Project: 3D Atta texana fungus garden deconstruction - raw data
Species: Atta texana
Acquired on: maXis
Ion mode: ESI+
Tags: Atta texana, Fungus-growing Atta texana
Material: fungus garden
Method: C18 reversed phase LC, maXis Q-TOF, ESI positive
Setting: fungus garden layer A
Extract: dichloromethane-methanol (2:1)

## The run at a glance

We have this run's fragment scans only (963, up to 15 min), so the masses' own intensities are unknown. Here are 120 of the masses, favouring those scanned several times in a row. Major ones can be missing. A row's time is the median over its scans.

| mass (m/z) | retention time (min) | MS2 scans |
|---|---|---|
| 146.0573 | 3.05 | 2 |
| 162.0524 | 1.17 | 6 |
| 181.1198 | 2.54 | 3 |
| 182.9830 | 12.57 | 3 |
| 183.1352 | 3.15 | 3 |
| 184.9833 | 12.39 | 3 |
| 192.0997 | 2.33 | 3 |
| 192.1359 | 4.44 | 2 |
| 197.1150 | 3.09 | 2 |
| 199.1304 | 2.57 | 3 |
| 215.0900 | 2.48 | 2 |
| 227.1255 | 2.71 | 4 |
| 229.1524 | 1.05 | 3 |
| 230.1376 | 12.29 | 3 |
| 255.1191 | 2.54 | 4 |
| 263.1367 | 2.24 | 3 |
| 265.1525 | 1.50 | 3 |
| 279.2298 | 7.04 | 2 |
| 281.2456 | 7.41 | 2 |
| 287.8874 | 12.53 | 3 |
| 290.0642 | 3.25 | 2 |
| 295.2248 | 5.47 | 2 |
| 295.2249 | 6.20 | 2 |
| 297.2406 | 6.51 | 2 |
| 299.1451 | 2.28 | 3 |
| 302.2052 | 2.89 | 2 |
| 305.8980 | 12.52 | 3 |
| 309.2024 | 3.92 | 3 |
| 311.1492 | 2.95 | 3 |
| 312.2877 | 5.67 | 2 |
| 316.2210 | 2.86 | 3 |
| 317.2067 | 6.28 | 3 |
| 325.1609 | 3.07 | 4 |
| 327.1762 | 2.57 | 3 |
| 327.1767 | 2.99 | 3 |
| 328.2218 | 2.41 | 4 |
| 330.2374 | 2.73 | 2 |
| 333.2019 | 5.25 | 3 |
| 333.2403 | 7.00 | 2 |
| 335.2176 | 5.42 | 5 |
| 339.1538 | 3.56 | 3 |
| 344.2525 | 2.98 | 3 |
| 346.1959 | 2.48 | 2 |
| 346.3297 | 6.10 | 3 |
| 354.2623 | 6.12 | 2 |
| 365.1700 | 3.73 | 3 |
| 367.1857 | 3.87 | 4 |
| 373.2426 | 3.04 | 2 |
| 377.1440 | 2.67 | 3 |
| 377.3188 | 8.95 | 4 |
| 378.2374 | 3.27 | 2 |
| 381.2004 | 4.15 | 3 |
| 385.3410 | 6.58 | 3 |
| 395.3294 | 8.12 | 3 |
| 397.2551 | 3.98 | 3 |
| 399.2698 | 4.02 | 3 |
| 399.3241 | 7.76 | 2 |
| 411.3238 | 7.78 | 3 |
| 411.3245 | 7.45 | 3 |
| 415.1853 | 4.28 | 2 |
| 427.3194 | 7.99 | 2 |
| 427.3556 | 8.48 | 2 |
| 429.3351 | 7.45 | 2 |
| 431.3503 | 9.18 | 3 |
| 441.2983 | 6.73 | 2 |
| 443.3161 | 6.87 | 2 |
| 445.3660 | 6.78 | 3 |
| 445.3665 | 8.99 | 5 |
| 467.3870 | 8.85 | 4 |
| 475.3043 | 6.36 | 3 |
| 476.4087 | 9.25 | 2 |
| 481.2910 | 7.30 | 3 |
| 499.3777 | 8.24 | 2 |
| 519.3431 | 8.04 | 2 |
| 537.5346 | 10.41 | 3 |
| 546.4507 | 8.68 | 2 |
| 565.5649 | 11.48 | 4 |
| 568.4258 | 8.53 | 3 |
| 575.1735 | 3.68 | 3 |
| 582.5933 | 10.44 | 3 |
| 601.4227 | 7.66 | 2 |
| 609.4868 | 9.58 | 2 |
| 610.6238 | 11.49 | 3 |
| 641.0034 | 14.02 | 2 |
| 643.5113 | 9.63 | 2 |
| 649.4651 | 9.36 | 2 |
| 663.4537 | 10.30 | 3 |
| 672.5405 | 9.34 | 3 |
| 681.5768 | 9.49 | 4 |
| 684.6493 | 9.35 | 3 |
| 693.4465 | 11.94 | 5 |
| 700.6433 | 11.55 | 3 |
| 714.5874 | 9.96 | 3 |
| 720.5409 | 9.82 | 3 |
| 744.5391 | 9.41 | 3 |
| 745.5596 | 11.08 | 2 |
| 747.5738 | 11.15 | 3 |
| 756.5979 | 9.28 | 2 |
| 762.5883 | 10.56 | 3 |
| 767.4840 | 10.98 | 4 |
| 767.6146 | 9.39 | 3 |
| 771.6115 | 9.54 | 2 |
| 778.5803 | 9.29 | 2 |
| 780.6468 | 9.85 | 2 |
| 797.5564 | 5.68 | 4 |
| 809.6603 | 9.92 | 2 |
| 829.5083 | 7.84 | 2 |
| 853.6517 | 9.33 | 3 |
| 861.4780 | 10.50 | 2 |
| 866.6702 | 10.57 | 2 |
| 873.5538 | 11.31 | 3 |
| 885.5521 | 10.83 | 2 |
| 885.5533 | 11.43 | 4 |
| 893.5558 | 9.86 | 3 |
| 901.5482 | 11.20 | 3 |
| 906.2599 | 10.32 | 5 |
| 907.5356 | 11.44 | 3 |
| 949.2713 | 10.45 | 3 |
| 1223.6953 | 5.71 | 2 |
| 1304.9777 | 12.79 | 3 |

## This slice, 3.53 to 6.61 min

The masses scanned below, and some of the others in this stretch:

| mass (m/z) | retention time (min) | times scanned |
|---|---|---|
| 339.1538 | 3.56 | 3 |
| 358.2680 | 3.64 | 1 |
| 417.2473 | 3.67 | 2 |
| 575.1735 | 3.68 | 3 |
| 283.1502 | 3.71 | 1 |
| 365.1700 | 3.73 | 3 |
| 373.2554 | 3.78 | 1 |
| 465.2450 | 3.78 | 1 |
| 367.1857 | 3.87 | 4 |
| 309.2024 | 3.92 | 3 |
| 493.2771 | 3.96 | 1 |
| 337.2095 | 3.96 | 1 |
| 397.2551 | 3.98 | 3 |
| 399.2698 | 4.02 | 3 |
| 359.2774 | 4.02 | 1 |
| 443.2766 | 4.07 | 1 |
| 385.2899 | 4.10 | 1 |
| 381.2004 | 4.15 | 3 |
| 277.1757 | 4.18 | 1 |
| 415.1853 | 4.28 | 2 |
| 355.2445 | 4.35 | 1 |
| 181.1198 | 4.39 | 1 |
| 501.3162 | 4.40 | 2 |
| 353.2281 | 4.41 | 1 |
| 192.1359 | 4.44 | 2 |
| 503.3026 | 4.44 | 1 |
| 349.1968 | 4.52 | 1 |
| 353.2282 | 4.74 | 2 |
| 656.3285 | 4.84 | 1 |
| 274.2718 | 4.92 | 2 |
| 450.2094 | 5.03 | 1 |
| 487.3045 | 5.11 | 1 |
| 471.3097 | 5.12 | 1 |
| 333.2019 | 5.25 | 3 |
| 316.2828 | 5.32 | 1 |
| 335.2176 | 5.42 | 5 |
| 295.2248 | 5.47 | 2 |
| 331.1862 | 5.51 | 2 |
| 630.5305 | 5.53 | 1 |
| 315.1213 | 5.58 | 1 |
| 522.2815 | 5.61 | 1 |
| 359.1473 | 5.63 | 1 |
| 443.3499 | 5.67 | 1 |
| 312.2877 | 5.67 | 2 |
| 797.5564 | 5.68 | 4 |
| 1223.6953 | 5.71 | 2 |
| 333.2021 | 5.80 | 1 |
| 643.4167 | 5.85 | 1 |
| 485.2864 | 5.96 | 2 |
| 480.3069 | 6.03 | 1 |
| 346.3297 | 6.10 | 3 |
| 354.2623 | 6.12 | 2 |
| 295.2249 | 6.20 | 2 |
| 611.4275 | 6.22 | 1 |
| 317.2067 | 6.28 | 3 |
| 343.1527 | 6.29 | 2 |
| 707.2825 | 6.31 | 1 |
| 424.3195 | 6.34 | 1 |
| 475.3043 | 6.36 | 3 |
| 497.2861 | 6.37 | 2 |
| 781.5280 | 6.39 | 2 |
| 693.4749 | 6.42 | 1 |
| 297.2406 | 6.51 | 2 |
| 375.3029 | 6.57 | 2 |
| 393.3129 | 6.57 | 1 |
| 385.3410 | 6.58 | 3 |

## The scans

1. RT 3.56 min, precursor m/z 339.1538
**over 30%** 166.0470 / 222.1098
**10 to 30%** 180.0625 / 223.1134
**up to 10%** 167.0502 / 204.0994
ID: C16H23N2O6+; most likely C16H22N2O6 as [M+H]+. No structure assigned. Confidence 0.76.
Candidates for C16H22N2O6 [M+H]+, with the chance of each:
  CC(C)CC(Nc1cc(C(=O)O)ccc1O)C(=O)NC(C)C(=O)O (in silico) (15%)
  none of these (85%)

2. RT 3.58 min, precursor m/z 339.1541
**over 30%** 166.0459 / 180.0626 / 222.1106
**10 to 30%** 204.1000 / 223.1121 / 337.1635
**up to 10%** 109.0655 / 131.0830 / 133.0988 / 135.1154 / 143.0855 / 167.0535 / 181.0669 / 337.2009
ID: C16H23N2O6+; most likely C16H22N2O6 as [M+H]+. No structure assigned. Confidence 0.72.
Peak formulas, by exact mass:
  109.0655 = C7H9O+
  143.0855 = C11H11+
Candidates for C16H22N2O6 [M+H]+, with the chance of each:
  CC(C)CC(Nc1cc(C(=O)O)ccc1O)C(=O)NC(C)C(=O)O (in silico) (15%)
  none of these (85%)

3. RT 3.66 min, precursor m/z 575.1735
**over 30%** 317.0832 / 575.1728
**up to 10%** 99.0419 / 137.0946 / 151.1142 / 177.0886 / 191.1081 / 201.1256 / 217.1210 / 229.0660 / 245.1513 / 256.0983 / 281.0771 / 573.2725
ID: Best ion formula, uncertain: C26H32NaO13+. A better scan would help confirm this.

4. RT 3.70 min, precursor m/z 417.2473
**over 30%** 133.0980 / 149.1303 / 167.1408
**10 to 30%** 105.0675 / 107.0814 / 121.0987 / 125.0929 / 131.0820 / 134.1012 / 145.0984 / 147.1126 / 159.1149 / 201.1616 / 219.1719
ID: Ion formula C21H37O8+; adduct and structure open. A better scan would help confirm this. Much of the strong signal is not assigned to this ion.

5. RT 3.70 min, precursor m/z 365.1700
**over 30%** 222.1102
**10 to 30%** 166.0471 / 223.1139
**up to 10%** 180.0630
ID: C18H25N2O6+; most likely C18H24N2O6 as [M+H]+. No structure assigned. Confidence 0.77.

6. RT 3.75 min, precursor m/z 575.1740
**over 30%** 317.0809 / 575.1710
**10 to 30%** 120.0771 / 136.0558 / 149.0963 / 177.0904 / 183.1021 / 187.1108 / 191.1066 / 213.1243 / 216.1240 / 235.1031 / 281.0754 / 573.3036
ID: Ion formula C26H32NaO13+; adduct and structure open. A better scan would help confirm this.

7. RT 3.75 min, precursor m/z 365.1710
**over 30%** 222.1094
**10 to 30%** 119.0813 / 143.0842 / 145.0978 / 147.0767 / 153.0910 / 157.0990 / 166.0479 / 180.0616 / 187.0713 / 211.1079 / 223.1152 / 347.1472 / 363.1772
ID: Best ion formula, uncertain: C18H25N2O6+. Confidence 0.57.
Peak formulas, by exact mass:
  119.0813 = C4H11N2O2+
  145.0978 = C6H13N2O2+
  147.0767 = C5H11N2O3+
  153.0910 = C9H13O2+
  187.0713 = C7H11N2O4+
  211.1079 = C10H15N2O3+
Candidates for C18H24N2O6 [M+H]+, with the chance of each:
  CC(NC(CCc1ccc(O)cc1)C(=O)O)C(=O)N1CCCC1C(=O)O (15%)
  none of these (85%)

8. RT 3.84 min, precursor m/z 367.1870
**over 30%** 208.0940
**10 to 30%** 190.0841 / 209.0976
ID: C18H27N2O6+; most likely C18H26N2O6 as [M+H]+. No structure assigned. A better scan would help confirm this. Confidence 0.73.

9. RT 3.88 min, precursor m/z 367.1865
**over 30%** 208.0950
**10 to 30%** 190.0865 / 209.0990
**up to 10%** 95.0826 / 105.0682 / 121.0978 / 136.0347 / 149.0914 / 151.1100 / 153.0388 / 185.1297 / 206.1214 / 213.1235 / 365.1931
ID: Best ion formula, uncertain: C18H27N2O6+. A better scan would help confirm this. Confidence 0.83.
Peak formulas, by exact mass:
  121.0978 = C4H13N2O2+
  149.0914 = C5H13N2O3+
  153.0388 = C4H9O6+
  190.0865 = C11H12NO2+
  213.1235 = C10H17N2O3+

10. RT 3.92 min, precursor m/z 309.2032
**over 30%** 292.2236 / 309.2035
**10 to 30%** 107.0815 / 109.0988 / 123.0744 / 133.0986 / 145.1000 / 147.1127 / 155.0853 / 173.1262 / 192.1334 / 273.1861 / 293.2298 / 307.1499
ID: Small ions: 147.1127 C6H15N2O2+, 107.0815 C3H11N2O2+.

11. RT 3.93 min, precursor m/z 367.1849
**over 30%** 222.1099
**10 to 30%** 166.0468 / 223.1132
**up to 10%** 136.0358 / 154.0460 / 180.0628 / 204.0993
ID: Best ion formula, uncertain: C18H27N2O6+. A better scan would help confirm this. Confidence 0.81.

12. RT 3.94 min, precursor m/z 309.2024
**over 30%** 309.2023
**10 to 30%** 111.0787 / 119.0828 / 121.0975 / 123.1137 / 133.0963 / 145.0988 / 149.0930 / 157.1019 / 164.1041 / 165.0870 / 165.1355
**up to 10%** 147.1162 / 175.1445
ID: Small ions: 133.0963 C5H13N2O2+.

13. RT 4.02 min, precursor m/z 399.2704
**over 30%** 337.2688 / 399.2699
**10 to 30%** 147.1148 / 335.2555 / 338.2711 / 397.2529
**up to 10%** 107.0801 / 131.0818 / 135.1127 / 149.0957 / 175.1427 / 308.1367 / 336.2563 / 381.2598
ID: Best ion formula, uncertain: C20H40NaO6+. A better scan would help confirm this.

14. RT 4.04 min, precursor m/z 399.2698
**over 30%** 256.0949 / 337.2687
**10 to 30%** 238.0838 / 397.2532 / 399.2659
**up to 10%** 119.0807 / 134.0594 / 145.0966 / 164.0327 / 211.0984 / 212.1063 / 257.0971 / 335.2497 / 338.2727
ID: Best ion formula, uncertain: C20H40NaO6+. A better scan would help confirm this. Much of the strong signal is not assigned to this ion.

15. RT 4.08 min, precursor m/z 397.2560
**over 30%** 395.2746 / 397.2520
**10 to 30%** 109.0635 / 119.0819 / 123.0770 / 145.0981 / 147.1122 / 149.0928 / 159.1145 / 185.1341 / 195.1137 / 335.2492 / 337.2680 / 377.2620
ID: Small ions: 147.1122 C6H15N2O2+.

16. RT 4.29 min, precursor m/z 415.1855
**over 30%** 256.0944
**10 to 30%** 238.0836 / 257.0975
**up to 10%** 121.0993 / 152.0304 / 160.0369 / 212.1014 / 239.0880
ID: Best ion formula, uncertain: C22H27N2O6+. Confidence 0.68.
Peak formulas, by exact mass:
  238.0836 = C12H14O5+•
  256.0944 = C12H16O6+•

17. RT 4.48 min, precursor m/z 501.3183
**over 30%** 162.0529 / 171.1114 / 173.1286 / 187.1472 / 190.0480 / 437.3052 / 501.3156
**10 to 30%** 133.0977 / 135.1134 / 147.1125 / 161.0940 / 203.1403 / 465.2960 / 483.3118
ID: Precursor loses 2 H2O to 465.2960. Small ions: 147.1125 C6H15N2O2+.

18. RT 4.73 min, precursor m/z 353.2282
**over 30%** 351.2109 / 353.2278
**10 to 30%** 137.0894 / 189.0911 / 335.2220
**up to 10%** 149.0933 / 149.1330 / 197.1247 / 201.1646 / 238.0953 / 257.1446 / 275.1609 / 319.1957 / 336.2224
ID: Small ions: 149.1330 C11H17+.

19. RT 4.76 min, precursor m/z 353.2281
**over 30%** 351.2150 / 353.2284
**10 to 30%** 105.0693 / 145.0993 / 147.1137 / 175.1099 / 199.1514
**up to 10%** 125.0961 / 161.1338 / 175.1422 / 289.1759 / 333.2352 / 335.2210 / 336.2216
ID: Small ions: 125.0961 C8H13O+, 105.0693 C8H9+.

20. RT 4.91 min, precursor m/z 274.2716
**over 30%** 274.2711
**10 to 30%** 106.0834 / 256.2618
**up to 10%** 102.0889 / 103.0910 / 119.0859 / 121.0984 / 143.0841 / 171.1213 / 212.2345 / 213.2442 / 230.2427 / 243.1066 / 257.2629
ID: Precursor loses H2O to 256.2618.

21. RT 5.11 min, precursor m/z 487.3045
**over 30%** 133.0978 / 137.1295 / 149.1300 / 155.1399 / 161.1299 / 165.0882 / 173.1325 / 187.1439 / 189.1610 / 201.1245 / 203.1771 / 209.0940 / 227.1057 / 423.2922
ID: Best ion formula, uncertain: C29H43O6+. A better scan would help confirm this. Much of the strong signal is not assigned to this ion.

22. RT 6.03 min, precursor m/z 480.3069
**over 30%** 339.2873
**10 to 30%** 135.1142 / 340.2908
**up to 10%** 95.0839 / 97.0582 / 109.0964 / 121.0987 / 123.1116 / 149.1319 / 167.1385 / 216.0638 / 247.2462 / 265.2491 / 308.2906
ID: Fragments are those of a lysophosphatidylethanolamine. Mass fits LPE 18:1, C23H46NO7P, as [M+H]+.
Peak formulas, by exact mass:
  149.1319 = C11H17+
  216.0638 = C5H15NO6P+
  339.2873 = C21H39O3+

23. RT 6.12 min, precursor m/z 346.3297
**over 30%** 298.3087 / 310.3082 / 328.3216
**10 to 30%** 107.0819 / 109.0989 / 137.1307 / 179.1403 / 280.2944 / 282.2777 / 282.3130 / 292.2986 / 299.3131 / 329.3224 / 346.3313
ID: Ion formula C20H44NO3+; adduct and structure open. A better scan would help confirm this.

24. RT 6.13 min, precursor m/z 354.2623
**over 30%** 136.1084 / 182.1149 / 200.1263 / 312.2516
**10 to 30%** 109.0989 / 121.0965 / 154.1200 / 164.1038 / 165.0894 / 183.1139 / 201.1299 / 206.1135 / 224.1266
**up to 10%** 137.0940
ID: Ion formula C20H36NO4+; adduct and structure open. A better scan would help confirm this. Much of the strong signal is not assigned to this ion.

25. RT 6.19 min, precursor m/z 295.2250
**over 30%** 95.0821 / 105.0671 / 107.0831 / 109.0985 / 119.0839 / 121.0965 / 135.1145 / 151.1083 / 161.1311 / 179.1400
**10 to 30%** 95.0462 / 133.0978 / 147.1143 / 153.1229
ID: Ion formula C18H31O3+; adduct and structure open. A better scan would help confirm this. Much of the strong signal is not assigned to this ion.

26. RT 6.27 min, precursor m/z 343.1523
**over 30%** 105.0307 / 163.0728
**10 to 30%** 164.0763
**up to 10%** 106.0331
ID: Ion formula C20H23O5+; adduct and structure open. A better scan would help confirm this. Much of the strong signal is not assigned to this ion.

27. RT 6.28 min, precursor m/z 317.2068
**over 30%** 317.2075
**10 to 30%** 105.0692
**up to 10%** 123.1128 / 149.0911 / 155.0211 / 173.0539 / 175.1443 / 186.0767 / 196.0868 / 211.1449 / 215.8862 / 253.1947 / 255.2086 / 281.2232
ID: Best ion formula, uncertain: C18H30NaO3+. Another ion of the same compound would help confirm this.

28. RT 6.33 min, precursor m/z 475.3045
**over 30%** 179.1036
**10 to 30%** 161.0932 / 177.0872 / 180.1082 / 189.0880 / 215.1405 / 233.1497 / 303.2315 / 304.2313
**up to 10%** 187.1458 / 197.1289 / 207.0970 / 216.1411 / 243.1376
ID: Ion formula C28H43O6+; adduct and structure open. A better scan would help confirm this. Much of the strong signal is not assigned to this ion.

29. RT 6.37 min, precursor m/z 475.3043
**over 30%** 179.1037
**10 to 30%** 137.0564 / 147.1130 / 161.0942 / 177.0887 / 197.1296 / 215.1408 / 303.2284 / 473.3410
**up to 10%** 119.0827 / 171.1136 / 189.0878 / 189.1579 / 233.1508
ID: Ion formula C28H43O6+; adduct and structure open. A better scan would help confirm this. Much of the strong signal is not assigned to this ion.

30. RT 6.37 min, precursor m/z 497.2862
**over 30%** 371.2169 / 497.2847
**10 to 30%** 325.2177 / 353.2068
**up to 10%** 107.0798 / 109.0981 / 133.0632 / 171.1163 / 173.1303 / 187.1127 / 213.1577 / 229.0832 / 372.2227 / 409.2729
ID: Best ion formula, uncertain: C28H42NaO6+.

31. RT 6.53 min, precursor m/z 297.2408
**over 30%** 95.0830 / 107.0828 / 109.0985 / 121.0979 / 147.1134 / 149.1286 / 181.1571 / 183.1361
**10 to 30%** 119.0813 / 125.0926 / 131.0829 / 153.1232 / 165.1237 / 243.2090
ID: Best ion formula, uncertain: C18H33O3+. Much of the strong signal is not assigned to this ion.

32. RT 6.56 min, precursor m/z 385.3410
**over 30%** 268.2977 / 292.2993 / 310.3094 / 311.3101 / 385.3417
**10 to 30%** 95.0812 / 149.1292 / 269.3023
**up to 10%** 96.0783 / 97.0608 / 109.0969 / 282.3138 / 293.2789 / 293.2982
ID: Best ion formula, uncertain: C22H45N2O3+. A better scan would help confirm this.

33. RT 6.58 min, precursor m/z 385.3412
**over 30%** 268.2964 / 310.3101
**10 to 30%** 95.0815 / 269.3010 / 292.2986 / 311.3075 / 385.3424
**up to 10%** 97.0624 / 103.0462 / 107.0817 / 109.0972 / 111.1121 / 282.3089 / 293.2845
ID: Best ion formula, uncertain: C22H45N2O3+. A better scan would help confirm this.

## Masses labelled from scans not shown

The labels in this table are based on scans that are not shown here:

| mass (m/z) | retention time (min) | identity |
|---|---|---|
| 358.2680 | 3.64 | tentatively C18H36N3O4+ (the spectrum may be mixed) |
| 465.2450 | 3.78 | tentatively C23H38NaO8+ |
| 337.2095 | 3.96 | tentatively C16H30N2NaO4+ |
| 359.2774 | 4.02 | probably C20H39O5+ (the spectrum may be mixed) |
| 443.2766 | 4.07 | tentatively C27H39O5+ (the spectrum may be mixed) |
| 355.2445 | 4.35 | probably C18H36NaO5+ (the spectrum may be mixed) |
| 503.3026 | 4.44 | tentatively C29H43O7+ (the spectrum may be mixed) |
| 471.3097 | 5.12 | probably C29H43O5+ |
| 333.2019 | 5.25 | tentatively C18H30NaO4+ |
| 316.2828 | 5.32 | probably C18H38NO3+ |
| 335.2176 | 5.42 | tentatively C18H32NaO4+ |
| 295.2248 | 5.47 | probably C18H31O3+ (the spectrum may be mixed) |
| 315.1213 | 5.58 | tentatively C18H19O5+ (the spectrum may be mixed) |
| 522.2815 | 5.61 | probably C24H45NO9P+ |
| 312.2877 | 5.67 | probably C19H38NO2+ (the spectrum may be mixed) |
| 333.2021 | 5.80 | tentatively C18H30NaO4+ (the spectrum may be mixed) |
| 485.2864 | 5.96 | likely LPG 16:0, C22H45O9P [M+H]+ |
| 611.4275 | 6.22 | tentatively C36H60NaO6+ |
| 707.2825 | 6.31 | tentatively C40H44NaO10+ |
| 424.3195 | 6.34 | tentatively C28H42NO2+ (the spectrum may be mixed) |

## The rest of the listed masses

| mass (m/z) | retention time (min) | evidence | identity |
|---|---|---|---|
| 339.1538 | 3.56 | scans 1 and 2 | probably C16H22N2O6 [M+H]+ |
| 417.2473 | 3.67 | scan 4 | probably C21H37O8+ (the spectrum may be mixed) |
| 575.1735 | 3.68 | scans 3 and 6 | tentatively C26H32NaO13+ |
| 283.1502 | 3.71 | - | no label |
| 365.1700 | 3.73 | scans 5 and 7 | probably C18H24N2O6 [M+H]+ |
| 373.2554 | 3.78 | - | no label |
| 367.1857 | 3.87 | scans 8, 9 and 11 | probably C18H26N2O6 [M+H]+ |
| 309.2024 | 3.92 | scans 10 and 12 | no label |
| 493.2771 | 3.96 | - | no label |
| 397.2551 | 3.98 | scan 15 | no label |
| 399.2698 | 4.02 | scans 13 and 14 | tentatively C20H40NaO6+ |
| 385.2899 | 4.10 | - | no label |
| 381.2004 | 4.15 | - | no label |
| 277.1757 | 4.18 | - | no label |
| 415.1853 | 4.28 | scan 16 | tentatively C22H27N2O6+ |
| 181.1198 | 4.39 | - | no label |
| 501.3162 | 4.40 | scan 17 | no label |
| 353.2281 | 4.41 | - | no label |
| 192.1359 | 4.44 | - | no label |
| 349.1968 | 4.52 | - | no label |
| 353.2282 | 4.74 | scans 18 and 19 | no label |
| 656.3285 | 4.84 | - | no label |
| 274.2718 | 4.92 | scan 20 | no label |
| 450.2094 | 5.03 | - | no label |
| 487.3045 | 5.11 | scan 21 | tentatively C29H43O6+ (the spectrum may be mixed) |
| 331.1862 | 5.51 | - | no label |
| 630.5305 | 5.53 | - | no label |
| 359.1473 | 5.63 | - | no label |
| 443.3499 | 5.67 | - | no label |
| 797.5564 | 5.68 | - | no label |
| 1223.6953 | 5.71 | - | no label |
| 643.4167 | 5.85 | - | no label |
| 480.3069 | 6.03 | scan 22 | LPE 18:1, C23H46NO7P [M+H]+ |
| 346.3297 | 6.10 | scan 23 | probably C20H44NO3+ |
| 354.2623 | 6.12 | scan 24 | probably C20H36NO4+ (the spectrum may be mixed) |
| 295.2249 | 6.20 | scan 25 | probably C18H31O3+ (the spectrum may be mixed) |
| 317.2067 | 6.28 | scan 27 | tentatively C18H30NaO3+ |
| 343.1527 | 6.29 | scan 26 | probably C20H23O5+ (the spectrum may be mixed) |
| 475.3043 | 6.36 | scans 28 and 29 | probably C28H43O6+ (the spectrum may be mixed) |
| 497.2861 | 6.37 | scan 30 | tentatively C28H42NaO6+ |
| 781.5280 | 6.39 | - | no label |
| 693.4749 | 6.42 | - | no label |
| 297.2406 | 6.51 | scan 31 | tentatively C18H33O3+ (the spectrum may be mixed) |
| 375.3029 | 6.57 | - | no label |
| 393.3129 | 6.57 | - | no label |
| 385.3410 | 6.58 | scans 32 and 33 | tentatively C22H45N2O3+ |